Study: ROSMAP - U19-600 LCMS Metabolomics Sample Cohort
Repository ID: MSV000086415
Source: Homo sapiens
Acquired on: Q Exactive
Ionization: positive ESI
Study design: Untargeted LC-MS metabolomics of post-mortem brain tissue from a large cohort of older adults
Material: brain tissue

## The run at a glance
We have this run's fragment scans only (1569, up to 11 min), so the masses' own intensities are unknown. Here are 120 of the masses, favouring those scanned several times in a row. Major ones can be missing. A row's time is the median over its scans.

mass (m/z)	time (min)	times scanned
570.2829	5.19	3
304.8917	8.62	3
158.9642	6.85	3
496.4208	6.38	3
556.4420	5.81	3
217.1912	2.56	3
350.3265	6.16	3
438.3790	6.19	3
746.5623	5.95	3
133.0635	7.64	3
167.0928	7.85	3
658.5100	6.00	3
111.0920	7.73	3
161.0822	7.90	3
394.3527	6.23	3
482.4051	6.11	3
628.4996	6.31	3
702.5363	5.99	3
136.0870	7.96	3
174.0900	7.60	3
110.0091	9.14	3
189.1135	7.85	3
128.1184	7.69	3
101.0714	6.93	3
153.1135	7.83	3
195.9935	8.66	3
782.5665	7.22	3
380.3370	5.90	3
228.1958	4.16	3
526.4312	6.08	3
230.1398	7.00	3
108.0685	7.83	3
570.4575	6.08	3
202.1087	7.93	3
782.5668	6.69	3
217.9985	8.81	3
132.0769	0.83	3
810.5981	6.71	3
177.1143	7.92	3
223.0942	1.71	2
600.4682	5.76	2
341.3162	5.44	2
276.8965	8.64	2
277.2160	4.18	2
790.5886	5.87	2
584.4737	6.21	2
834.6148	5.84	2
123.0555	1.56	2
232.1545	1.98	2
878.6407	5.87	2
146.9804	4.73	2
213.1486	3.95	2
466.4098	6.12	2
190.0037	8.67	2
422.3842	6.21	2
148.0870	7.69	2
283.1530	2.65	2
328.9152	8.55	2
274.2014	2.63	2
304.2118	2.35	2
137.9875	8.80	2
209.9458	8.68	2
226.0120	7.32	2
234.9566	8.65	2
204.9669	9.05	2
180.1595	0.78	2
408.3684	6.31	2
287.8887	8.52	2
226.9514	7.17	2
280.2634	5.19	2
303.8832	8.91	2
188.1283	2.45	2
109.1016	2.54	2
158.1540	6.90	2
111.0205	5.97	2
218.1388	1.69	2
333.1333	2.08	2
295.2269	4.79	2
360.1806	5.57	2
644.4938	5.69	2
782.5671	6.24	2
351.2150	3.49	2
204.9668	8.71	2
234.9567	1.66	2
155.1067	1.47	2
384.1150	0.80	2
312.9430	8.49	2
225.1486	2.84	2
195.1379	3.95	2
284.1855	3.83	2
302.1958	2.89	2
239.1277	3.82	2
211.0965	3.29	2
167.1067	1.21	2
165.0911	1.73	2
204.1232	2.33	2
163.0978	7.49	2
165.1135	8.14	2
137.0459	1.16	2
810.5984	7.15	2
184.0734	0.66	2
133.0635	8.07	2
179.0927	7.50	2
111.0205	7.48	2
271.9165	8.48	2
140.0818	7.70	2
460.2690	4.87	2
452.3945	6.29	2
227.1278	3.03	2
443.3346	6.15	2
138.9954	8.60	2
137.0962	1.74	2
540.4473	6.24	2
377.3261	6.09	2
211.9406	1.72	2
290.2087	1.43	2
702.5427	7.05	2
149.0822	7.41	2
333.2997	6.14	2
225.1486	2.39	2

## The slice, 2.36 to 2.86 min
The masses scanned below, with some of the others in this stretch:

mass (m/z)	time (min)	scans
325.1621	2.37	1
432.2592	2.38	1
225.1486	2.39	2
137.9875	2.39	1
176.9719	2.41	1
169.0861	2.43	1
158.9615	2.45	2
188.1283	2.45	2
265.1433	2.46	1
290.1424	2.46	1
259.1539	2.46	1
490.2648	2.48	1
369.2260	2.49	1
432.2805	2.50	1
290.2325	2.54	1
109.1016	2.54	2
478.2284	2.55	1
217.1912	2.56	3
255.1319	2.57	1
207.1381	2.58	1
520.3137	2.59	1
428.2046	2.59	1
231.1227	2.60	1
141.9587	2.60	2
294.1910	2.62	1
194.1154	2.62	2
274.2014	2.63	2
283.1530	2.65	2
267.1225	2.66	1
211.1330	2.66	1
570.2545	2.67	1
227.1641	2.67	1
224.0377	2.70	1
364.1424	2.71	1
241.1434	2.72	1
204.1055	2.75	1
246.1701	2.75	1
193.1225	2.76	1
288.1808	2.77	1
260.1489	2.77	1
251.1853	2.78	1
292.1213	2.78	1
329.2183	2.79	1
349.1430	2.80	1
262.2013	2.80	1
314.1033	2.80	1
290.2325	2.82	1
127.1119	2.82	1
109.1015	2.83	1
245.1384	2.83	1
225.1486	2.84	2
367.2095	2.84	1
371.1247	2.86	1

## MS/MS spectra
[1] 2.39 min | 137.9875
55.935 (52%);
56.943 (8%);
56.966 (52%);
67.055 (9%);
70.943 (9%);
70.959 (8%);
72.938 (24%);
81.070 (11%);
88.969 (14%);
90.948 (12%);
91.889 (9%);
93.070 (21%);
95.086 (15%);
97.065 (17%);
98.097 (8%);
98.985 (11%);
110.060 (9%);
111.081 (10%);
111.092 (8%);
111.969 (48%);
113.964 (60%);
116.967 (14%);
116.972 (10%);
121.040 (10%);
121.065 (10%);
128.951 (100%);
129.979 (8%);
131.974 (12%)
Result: Likely inorganic or metal-containing ion.

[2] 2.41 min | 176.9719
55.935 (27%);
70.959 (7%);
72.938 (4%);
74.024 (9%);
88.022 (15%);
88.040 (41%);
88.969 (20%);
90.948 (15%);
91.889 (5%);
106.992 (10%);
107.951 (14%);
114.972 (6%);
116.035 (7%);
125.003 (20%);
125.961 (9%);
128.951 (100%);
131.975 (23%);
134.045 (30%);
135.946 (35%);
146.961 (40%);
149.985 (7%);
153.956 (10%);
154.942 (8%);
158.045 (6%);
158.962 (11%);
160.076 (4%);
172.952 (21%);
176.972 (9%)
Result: Likely inorganic or metal-containing ion.

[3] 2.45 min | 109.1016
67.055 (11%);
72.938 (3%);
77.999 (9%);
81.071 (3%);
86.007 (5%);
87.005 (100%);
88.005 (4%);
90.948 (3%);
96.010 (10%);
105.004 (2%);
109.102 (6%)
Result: Ion formula C8H13+; adduct and structure open. A better scan would help confirm this. Some main peaks are unassigned, so the spectrum may be mixed.

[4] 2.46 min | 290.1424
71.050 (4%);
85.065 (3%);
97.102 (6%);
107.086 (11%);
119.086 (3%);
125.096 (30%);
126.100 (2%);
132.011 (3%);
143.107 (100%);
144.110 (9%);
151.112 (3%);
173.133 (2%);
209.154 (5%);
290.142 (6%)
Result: Candidate ion formulas, none certain: C13H24NO4S+, score 0.55. If right, neutral C13H23NO4S, [M+H]+. If C13H24NO4S+: fragments: 209.154 C13H21O2+, 143.107 C8H15O2+, 125.096 C8H13O+, 107.086 C8H11+, 97.102 C7H13+, 71.050 C4H7O+.

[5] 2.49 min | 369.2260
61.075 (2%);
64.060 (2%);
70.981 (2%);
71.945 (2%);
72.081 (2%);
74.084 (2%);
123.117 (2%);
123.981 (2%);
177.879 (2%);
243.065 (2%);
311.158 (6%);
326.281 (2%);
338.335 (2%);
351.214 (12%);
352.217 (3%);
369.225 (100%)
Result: Tentative composition C18H34NaO6+. A better scan would help confirm this.

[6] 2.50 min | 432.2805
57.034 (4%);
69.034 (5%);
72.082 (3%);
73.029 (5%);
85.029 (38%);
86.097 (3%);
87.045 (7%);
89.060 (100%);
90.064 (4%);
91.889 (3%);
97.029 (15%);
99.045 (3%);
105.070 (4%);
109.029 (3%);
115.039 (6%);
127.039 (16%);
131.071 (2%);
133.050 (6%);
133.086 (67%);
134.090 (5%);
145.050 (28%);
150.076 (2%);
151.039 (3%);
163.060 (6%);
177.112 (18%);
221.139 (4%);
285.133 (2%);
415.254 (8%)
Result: Tentatively Nonaethylene glycol, OCCOCCOCCOCCOCCOCCOCCOCCOCCO (C18H38O10, [M+NH4]+).
Structure candidates for C18H38O10 [M+NH4]+, most likely first: 68% Nonaethylene glycol, OCCOCCOCCOCCOCCOCCOCCOCCOCCO; 32% none of these
Peak assignments: 69.034: C4H5O+; 73.029: C3H5O2+; 85.029: C4H5O2+; 87.045: C4H7O2+; 89.060: C4H9O2+; 97.029: C5H5O2+; 105.070: C8H9+; 115.039: C5H7O3+; 127.039: C6H7O3+; 133.050: C5H9O4+; 133.086: C6H13O3+; 145.050: C6H9O4+; 163.060: C6H11O5+; 177.112: C8H17O4+; 415.254: C18H39O10+ loss of NH3

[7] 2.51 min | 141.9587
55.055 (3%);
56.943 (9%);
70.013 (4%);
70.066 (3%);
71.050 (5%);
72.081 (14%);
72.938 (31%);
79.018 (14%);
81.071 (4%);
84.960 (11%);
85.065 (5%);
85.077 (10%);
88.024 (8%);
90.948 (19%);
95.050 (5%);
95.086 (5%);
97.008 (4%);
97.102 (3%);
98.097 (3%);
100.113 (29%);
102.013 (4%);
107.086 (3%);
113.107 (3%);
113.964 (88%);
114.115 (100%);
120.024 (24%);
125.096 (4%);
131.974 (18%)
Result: Likely inorganic or metal-containing ion.

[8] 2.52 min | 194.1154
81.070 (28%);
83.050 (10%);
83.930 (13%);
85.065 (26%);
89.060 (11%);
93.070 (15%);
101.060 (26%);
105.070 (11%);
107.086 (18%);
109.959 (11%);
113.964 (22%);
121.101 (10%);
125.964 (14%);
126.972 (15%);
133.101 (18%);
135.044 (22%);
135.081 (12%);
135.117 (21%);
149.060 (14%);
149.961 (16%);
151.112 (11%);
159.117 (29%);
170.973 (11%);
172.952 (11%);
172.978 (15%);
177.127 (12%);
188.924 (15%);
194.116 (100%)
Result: Small ions: 101.060 C5H9O2+, 89.060 C4H9O2+, 85.065 C5H9O+, 83.050 C5H7O+, 81.070 C6H9+. Often a marker: 89.060 (polyethylene glycol unit); isomers are possible.

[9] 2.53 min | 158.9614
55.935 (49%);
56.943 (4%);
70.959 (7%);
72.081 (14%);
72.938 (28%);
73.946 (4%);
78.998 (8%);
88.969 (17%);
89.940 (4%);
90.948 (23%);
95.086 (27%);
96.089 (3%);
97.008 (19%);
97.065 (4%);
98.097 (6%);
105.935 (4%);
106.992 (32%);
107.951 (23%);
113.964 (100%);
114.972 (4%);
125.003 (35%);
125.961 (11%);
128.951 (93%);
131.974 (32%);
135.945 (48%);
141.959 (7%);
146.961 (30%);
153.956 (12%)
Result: Likely salt cluster ion.

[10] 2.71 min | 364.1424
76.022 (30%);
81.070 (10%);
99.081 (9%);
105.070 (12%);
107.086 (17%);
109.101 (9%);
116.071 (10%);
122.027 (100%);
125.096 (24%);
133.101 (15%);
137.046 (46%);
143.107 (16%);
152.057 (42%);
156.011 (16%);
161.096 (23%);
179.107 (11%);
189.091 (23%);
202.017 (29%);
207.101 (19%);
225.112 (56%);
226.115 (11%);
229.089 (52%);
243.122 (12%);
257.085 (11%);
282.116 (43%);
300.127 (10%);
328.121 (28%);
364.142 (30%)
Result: C15H26NO7S+; most likely C15H25NO7S as [M+H]+. No structure assigned. Class: Carboxylic acids and derivatives.
Peak assignments: 76.022: C2H6NS+; 81.070: C6H9+; 99.081: C6H11O+; 105.070: C8H9+; 107.086: C8H11+; 109.101: C8H13+; 116.071: C5H10NO2+; 122.027: C3H8NO2S+; 125.096: C8H13O+; 133.101: C10H13+; 137.046: C4H9O5+; 143.107: C8H15O2+; 152.057: C4H10NO5+; 156.011: C6H6NO2S+; 161.096: C11H13O+; 179.107: C11H15O2+; 189.091: C12H13O2+; 202.017: C7H8NO4S+; 207.101: C12H15O3+; 225.112: C12H17O4+; 229.089: C11H17O3S+; 243.122: C12H19O5+; 257.085: C12H17O4S+; 282.116: C14H20NO3S+; 300.127: C14H22NO4S+ loss of CH2O2 + H2O; 364.142: C15H26NO7S+ precursor

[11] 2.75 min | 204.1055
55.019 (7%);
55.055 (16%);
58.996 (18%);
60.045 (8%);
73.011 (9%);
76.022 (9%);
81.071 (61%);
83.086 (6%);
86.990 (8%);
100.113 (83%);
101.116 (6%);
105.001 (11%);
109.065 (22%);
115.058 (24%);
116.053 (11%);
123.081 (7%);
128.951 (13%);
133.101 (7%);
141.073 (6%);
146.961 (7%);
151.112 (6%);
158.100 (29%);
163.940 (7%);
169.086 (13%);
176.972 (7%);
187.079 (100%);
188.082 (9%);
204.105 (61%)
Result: C9H18NO2S+; most likely C9H17NO2S as [M+H]+. No structure assigned.
Structure candidates for C9H17NO2S [M+H]+, most likely first: 27% 2-pentyl-1,3-thiazolidine-4-carboxylic acid, CCCCCC1NC(C(=O)O)CS1; 12% 2-pentan-2-yl-1,3-thiazolidine-4-carboxylic acid, CCCC(C)C1NC(C(=O)O)CS1; 4% CC(C)CCC1NC(C(=O)O)CS1 (in silico); 3% CCC(C)CC1NC(C(=O)O)CS1 (in silico); 54% none of these
Peak assignments: 55.019: C3H3O+; 55.055: C4H7+; 58.996: C2H3S+; 60.045: C2H6NO+; 73.011: C3H5S+; 76.022: C2H6NS+; 81.071: C6H9+; 83.086: C6H11+; 86.990: C3H3OS+; 100.113: C6H14N+; 105.001: C3H5O2S+ loss of C6H13N; 109.065: C7H9O+; 115.058: C6H11S+ loss of C3H7NO2; 116.053: C5H10NS+ loss of C4H8O2; 123.081: C8H11O+; 141.073: C8H13S+ loss of CH5NO2; 158.100: C8H16NS+ loss of CH2O2; 187.079: C9H15O2S+ loss of NH3; 204.105: C9H18NO2S+ precursor

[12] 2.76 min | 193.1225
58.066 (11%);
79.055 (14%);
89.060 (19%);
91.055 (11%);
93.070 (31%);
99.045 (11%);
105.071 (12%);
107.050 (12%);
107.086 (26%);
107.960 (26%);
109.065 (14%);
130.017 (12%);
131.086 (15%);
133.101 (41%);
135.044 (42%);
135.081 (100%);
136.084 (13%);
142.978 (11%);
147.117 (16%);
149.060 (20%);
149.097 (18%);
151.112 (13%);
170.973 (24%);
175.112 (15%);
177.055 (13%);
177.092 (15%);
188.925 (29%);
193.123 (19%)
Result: Ion formula C12H17O2+; adduct and structure open.
Peak assignments: 79.055: C6H7+; 91.055: C7H7+; 93.070: C7H9+; 99.045: C5H7O2+ loss of C7H10; 105.071: C8H9+ loss of C4H8O2; 107.050: C7H7O+ loss of C5H10O; 107.086: C8H11+ loss of C4H6O2; 109.065: C7H9O+ loss of C5H8O; 131.086: C10H11+ loss of C2H6O2; 133.101: C10H13+ loss of C2H4O2; 135.044: C8H7O2+ loss of C4H10; 135.081: C9H11O+ loss of C3H6O; 147.117: C11H15+ loss of CH2O2; 149.060: C9H9O2+ loss of C3H8; 149.097: C10H13O+ loss of C2H4O; 151.112: C10H15O+ loss of C2H2O; 175.112: C12H15O+ loss of H2O; 177.092: C11H13O2+ loss of CH4; 193.123: C12H17O2+ precursor

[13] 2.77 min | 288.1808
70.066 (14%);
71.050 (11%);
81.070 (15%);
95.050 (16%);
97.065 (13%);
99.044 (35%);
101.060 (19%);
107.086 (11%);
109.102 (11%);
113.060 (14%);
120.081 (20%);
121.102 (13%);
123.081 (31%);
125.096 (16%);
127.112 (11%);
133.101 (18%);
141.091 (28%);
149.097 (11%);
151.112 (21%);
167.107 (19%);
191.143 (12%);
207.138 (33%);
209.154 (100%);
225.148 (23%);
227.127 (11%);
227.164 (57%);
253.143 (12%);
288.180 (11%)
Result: Ion formula C14H26NO5+; adduct and structure open.
Peak assignments: 70.066: C4H8N+; 71.050: C4H7O+; 81.070: C6H9+; 95.050: C6H7O+; 97.065: C6H9O+; 99.044: C5H7O2+; 101.060: C5H9O2+; 107.086: C8H11+; 109.102: C8H13+; 113.060: C6H9O2+; 120.081: C8H10N+; 121.102: C9H13+; 123.081: C8H11O+; 125.096: C8H13O+; 127.112: C8H15O+; 133.101: C10H13+; 141.091: C8H13O2+; 149.097: C10H13O+; 151.112: C10H15O+; 167.107: C10H15O2+; 191.143: C13H19O+; 207.138: C13H19O2+; 209.154: C13H21O2+ loss of CH5NO3; 225.148: C13H21O3+ loss of CH5NO2; 227.164: C13H23O3+ loss of CH3NO2; 253.143: C14H21O4+ loss of H2O + NH3; 288.180: C14H26NO5+ precursor

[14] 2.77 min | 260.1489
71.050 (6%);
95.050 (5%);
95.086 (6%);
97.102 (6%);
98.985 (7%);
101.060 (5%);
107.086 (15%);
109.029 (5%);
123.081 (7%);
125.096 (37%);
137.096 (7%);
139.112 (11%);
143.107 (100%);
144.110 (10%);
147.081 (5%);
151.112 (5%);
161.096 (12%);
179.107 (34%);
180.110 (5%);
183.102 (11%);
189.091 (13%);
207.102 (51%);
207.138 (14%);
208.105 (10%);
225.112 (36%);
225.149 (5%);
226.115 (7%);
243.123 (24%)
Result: C12H22NO5+; most likely C12H18O5 as [M+NH4]+. No structure assigned.
Peak assignments: 71.050: C4H7O+; 95.050: C6H7O+; 95.086: C7H11+; 97.102: C7H13+; 101.060: C5H9O2+; 107.086: C8H11+; 109.029: C6H5O2+; 123.081: C8H11O+; 125.096: C8H13O+; 137.096: C9H13O+; 139.112: C9H15O+; 143.107: C8H15O2+; 147.081: C10H11O+; 151.112: C10H15O+; 161.096: C11H13O+; 179.107: C11H15O2+; 183.102: C10H15O3+ loss of C2H7NO2; 189.091: C12H13O2+; 207.102: C12H15O3+ loss of 2 H2O + NH3; 225.112: C12H17O4+ loss of H2O + NH3; 243.123: C12H19O5+ loss of NH3

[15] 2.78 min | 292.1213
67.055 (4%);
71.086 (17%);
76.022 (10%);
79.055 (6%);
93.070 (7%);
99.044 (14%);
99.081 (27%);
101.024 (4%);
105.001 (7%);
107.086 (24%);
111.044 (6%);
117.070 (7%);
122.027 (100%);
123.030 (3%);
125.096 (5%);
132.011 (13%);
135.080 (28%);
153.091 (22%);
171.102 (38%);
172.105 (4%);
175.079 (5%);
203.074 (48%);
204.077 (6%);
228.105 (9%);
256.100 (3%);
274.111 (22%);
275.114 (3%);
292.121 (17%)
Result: C12H22NO5S+; most likely C12H21NO5S as [M+H]+. No structure assigned. Class: Carboxylic acids and derivatives.
Peak assignments: 67.055: C5H7+; 71.086: C5H11+; 76.022: C2H6NS+; 79.055: C6H7+; 93.070: C7H9+; 99.044: C5H7O2+; 99.081: C6H11O+; 105.001: C3H5O2S+; 107.086: C8H11+; 111.044: C6H7O2+; 117.070: C9H9+; 122.027: C3H8NO2S+; 125.096: C8H13O+; 132.011: C4H6NO2S+; 135.080: C9H11O+; 153.091: C9H13O2+; 171.102: C9H15O3+; 175.079: C8H15O2S+; 203.074: C9H15O3S+ loss of C3H7NO2; 228.105: C11H18NO2S+ loss of CH2O2 + H2O; 292.121: C12H22NO5S+ precursor

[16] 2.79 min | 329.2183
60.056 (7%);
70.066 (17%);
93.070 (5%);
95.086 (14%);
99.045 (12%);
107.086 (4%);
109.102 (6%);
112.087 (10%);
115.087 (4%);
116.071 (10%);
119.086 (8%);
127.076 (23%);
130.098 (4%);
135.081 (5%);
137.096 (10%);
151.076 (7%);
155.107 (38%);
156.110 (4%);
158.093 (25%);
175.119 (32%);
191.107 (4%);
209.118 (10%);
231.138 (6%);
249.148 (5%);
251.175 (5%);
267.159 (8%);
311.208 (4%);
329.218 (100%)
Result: C15H29N4O4+; most likely C15H28N4O4 as [M+H]+. No structure assigned.
Peak assignments: 70.066: C4H8N+; 93.070: C7H9+; 95.086: C7H11+; 99.045: C5H7O2+; 107.086: C8H11+; 109.102: C8H13+; 112.087: C5H10N3+; 115.087: C5H11N2O+; 116.071: C5H10NO2+; 119.086: C9H11+; 127.076: C7H11O2+; 130.098: C5H12N3O+; 135.081: C9H11O+; 137.096: C9H13O+; 151.076: C9H11O2+; 155.107: C9H15O2+; 158.093: C6H12N3O2+; 175.119: C6H15N4O2+; 191.107: C12H15O2+; 209.118: C12H17O3+; 231.138: C13H17N3O+•; 249.148: C13H19N3O2+•; 251.175: C14H23N2O2+ loss of CH6N2O2; 311.208: C15H27N4O3+ loss of H2O; 329.218: C15H29N4O4+ precursor

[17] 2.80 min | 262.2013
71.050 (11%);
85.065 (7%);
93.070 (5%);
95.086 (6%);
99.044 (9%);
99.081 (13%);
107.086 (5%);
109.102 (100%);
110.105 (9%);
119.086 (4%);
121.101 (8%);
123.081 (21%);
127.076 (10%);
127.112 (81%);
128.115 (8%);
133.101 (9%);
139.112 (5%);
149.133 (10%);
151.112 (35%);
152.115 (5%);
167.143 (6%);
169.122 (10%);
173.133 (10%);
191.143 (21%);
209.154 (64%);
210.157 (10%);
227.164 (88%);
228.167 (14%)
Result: C13H28NO4+; most likely C13H24O4 as [M+NH4]+. No structure assigned.
Structure candidates for C13H24O4 [M+NH4]+, most likely first: 11% CC(=O)CCC(O)C1(C)CCC(C(C)(C)O)O1; 89% none of these
Peak assignments: 71.050: C4H7O+; 85.065: C5H9O+; 93.070: C7H9+; 95.086: C7H11+; 99.044: C5H7O2+; 99.081: C6H11O+; 107.086: C8H11+; 109.102: C8H13+; 121.101: C9H13+; 123.081: C8H11O+; 127.076: C7H11O2+; 127.112: C8H15O+; 133.101: C10H13+; 139.112: C9H15O+; 149.133: C11H17+; 151.112: C10H15O+; 167.143: C11H19O+; 169.122: C10H17O2+; 173.133: C13H17+; 191.143: C13H19O+; 209.154: C13H21O2+ loss of 2 H2O + NH3; 227.164: C13H23O3+ loss of H2O + NH3

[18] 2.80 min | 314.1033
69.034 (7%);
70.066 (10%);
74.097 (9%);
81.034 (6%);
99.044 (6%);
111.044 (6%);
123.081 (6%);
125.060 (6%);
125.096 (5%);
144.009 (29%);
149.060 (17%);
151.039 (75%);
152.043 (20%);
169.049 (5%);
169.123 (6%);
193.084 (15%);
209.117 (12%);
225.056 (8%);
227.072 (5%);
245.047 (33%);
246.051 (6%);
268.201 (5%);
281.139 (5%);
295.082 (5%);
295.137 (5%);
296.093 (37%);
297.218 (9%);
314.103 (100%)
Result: Comes out with scan 15, and together they fit one molecule, C12H21NO5S, as [M+H]+ there and [M+Na]+ here. The ion is then C12H21NNaO5S+.
Peak assignments: 69.034: C4H5O+; 70.066: C4H8N+; 74.097: C4H12N+; 81.034: C5H5O+; 99.044: C5H7O2+; 111.044: C6H7O2+; 123.081: C8H11O+; 125.060: C7H9O2+; 125.096: C8H13O+; 149.060: C9H9O2+; 151.039: C8H7O3+; 169.049: C8H9O4+; 169.123: C10H17O2+; 193.084: C9H14NaO3+; 209.117: C12H17O3+; 225.056: C9H14NaO3S+ loss of C3H7NO2; 227.072: C9H16NaO3S+ loss of C3H5NO2; 245.047: C8H14NaO5S+ loss of C4H7N; 296.093: C12H19NNaO4S+ loss of H2O; 314.103: C12H21NNaO5S+ precursor

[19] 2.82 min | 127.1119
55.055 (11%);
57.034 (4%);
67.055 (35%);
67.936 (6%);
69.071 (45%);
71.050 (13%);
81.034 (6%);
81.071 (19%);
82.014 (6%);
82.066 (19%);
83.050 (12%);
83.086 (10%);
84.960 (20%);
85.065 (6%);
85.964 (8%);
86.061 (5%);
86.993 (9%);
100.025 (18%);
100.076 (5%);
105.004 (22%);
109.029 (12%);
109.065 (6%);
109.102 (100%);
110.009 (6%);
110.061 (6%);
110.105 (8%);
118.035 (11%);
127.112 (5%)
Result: Ion formula C8H15O+; adduct and structure open.
Structure candidates for C8H14O [M+H]+, most likely first: 32% sulcatone, CC(=O)CCC=C(C)C; 5% 5-Octen-2-one, CCC=CCCC(C)=O; 5% 5-Methyl-5-hepten-2-one, CC=C(C)CCC(C)=O; 58% none of these
Peak assignments: 55.055: C4H7+ loss of C4H8O; 57.034: C3H5O+ loss of C5H10; 67.055: C5H7+ loss of C3H8O; 69.071: C5H9+ loss of C3H6O; 71.050: C4H7O+ loss of C4H8; 81.071: C6H9+ loss of C2H6O; 83.050: C5H7O+ loss of C3H8; 83.086: C6H11+ loss of C2H4O; 85.065: C5H9O+ loss of C3H6; 109.102: C8H13+ loss of H2O; 127.112: C8H15O+ precursor

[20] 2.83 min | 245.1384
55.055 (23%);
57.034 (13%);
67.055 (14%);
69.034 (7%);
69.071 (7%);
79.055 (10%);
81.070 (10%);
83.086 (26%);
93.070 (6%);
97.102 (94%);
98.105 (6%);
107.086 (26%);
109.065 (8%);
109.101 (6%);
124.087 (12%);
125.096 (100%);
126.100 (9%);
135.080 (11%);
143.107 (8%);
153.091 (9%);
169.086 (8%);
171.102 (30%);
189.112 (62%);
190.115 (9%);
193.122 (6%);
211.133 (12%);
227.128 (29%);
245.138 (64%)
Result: Ion formula C12H21O5+; adduct and structure open.
Peak assignments: 55.055: C4H7+; 57.034: C3H5O+; 67.055: C5H7+; 69.034: C4H5O+; 69.071: C5H9+; 79.055: C6H7+; 81.070: C6H9+; 83.086: C6H11+; 93.070: C7H9+; 97.102: C7H13+; 107.086: C8H11+; 109.065: C7H9O+; 109.101: C8H13+; 125.096: C8H13O+; 135.080: C9H11O+; 143.107: C8H15O2+; 153.091: C9H13O2+ loss of C3H8O3; 169.086: C9H13O3+ loss of C3H8O2; 171.102: C9H15O3+ loss of C3H6O2; 189.112: C9H17O4+ loss of C3H4O; 227.128: C12H19O4+ loss of H2O; 245.138: C12H21O5+ precursor

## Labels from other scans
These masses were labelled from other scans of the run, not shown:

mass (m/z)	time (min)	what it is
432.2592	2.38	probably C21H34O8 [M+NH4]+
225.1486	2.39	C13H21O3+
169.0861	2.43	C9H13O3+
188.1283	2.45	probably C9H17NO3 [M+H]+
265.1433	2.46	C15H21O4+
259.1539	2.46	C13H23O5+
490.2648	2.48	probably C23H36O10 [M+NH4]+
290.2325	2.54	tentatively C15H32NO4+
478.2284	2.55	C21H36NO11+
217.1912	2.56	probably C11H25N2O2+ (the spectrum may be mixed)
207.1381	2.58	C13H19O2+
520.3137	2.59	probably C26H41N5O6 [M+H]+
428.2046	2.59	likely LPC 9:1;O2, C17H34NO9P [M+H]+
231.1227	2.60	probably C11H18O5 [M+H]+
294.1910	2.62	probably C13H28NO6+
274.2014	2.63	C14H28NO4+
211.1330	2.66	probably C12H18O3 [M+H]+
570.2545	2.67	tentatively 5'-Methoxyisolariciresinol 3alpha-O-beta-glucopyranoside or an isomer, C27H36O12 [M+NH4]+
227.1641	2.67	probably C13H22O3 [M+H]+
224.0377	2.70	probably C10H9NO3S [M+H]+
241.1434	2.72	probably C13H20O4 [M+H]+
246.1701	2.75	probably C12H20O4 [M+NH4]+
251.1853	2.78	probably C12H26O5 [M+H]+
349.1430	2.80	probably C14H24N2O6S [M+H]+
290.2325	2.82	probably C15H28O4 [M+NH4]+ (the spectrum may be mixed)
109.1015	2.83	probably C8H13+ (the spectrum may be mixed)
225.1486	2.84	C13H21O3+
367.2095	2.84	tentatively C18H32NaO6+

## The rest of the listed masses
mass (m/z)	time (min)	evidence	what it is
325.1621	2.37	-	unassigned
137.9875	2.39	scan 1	probably an inorganic or metal-containing ion
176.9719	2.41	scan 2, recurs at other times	probably an inorganic or metal-containing ion (perhaps background, or a peak's tail)
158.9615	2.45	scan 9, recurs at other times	probably a salt cluster ion (perhaps background, or a peak's tail)
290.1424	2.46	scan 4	unassigned
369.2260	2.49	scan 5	tentatively C18H34NaO6+
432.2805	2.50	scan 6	tentatively Nonaethylene glycol, C18H38O10 [M+NH4]+, usually a lab contaminant
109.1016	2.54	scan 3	probably C8H13+ (the spectrum may be mixed)
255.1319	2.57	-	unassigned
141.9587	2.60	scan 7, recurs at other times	probably an inorganic or metal-containing ion (perhaps background, or a peak's tail)
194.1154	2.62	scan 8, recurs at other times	unassigned (perhaps background, or a peak's tail)
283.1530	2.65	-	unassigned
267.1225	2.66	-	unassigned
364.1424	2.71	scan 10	probably C15H25NO7S [M+H]+
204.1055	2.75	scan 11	probably C9H17NO2S [M+H]+
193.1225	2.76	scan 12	C12H17O2+
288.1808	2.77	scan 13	C14H26NO5+
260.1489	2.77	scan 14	probably C12H18O5 [M+NH4]+
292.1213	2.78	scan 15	probably C12H21NO5S [M+H]+
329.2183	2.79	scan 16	probably C15H28N4O4 [M+H]+
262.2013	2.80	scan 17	probably C13H24O4 [M+NH4]+
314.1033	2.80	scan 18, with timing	probably [M+Na]+ of the molecule that gives 292.1213 (C12H21NO5S)
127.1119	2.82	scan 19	C8H15O+
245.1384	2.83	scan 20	C12H21O5+
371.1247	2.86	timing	probably [M+Na]+ of the molecule that gives 349.1430 (C14H24N2O6S)

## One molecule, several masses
- At 2.78 min, 2 masses probably come from one molecule, C12H21NO5S: 292.1213 [M+H]+ and 314.1033 [M+Na]+.
- At 2.80 min, 2 masses probably come from one molecule, C14H24N2O6S: 349.1430 [M+H]+ and 371.1247 [M+Na]+.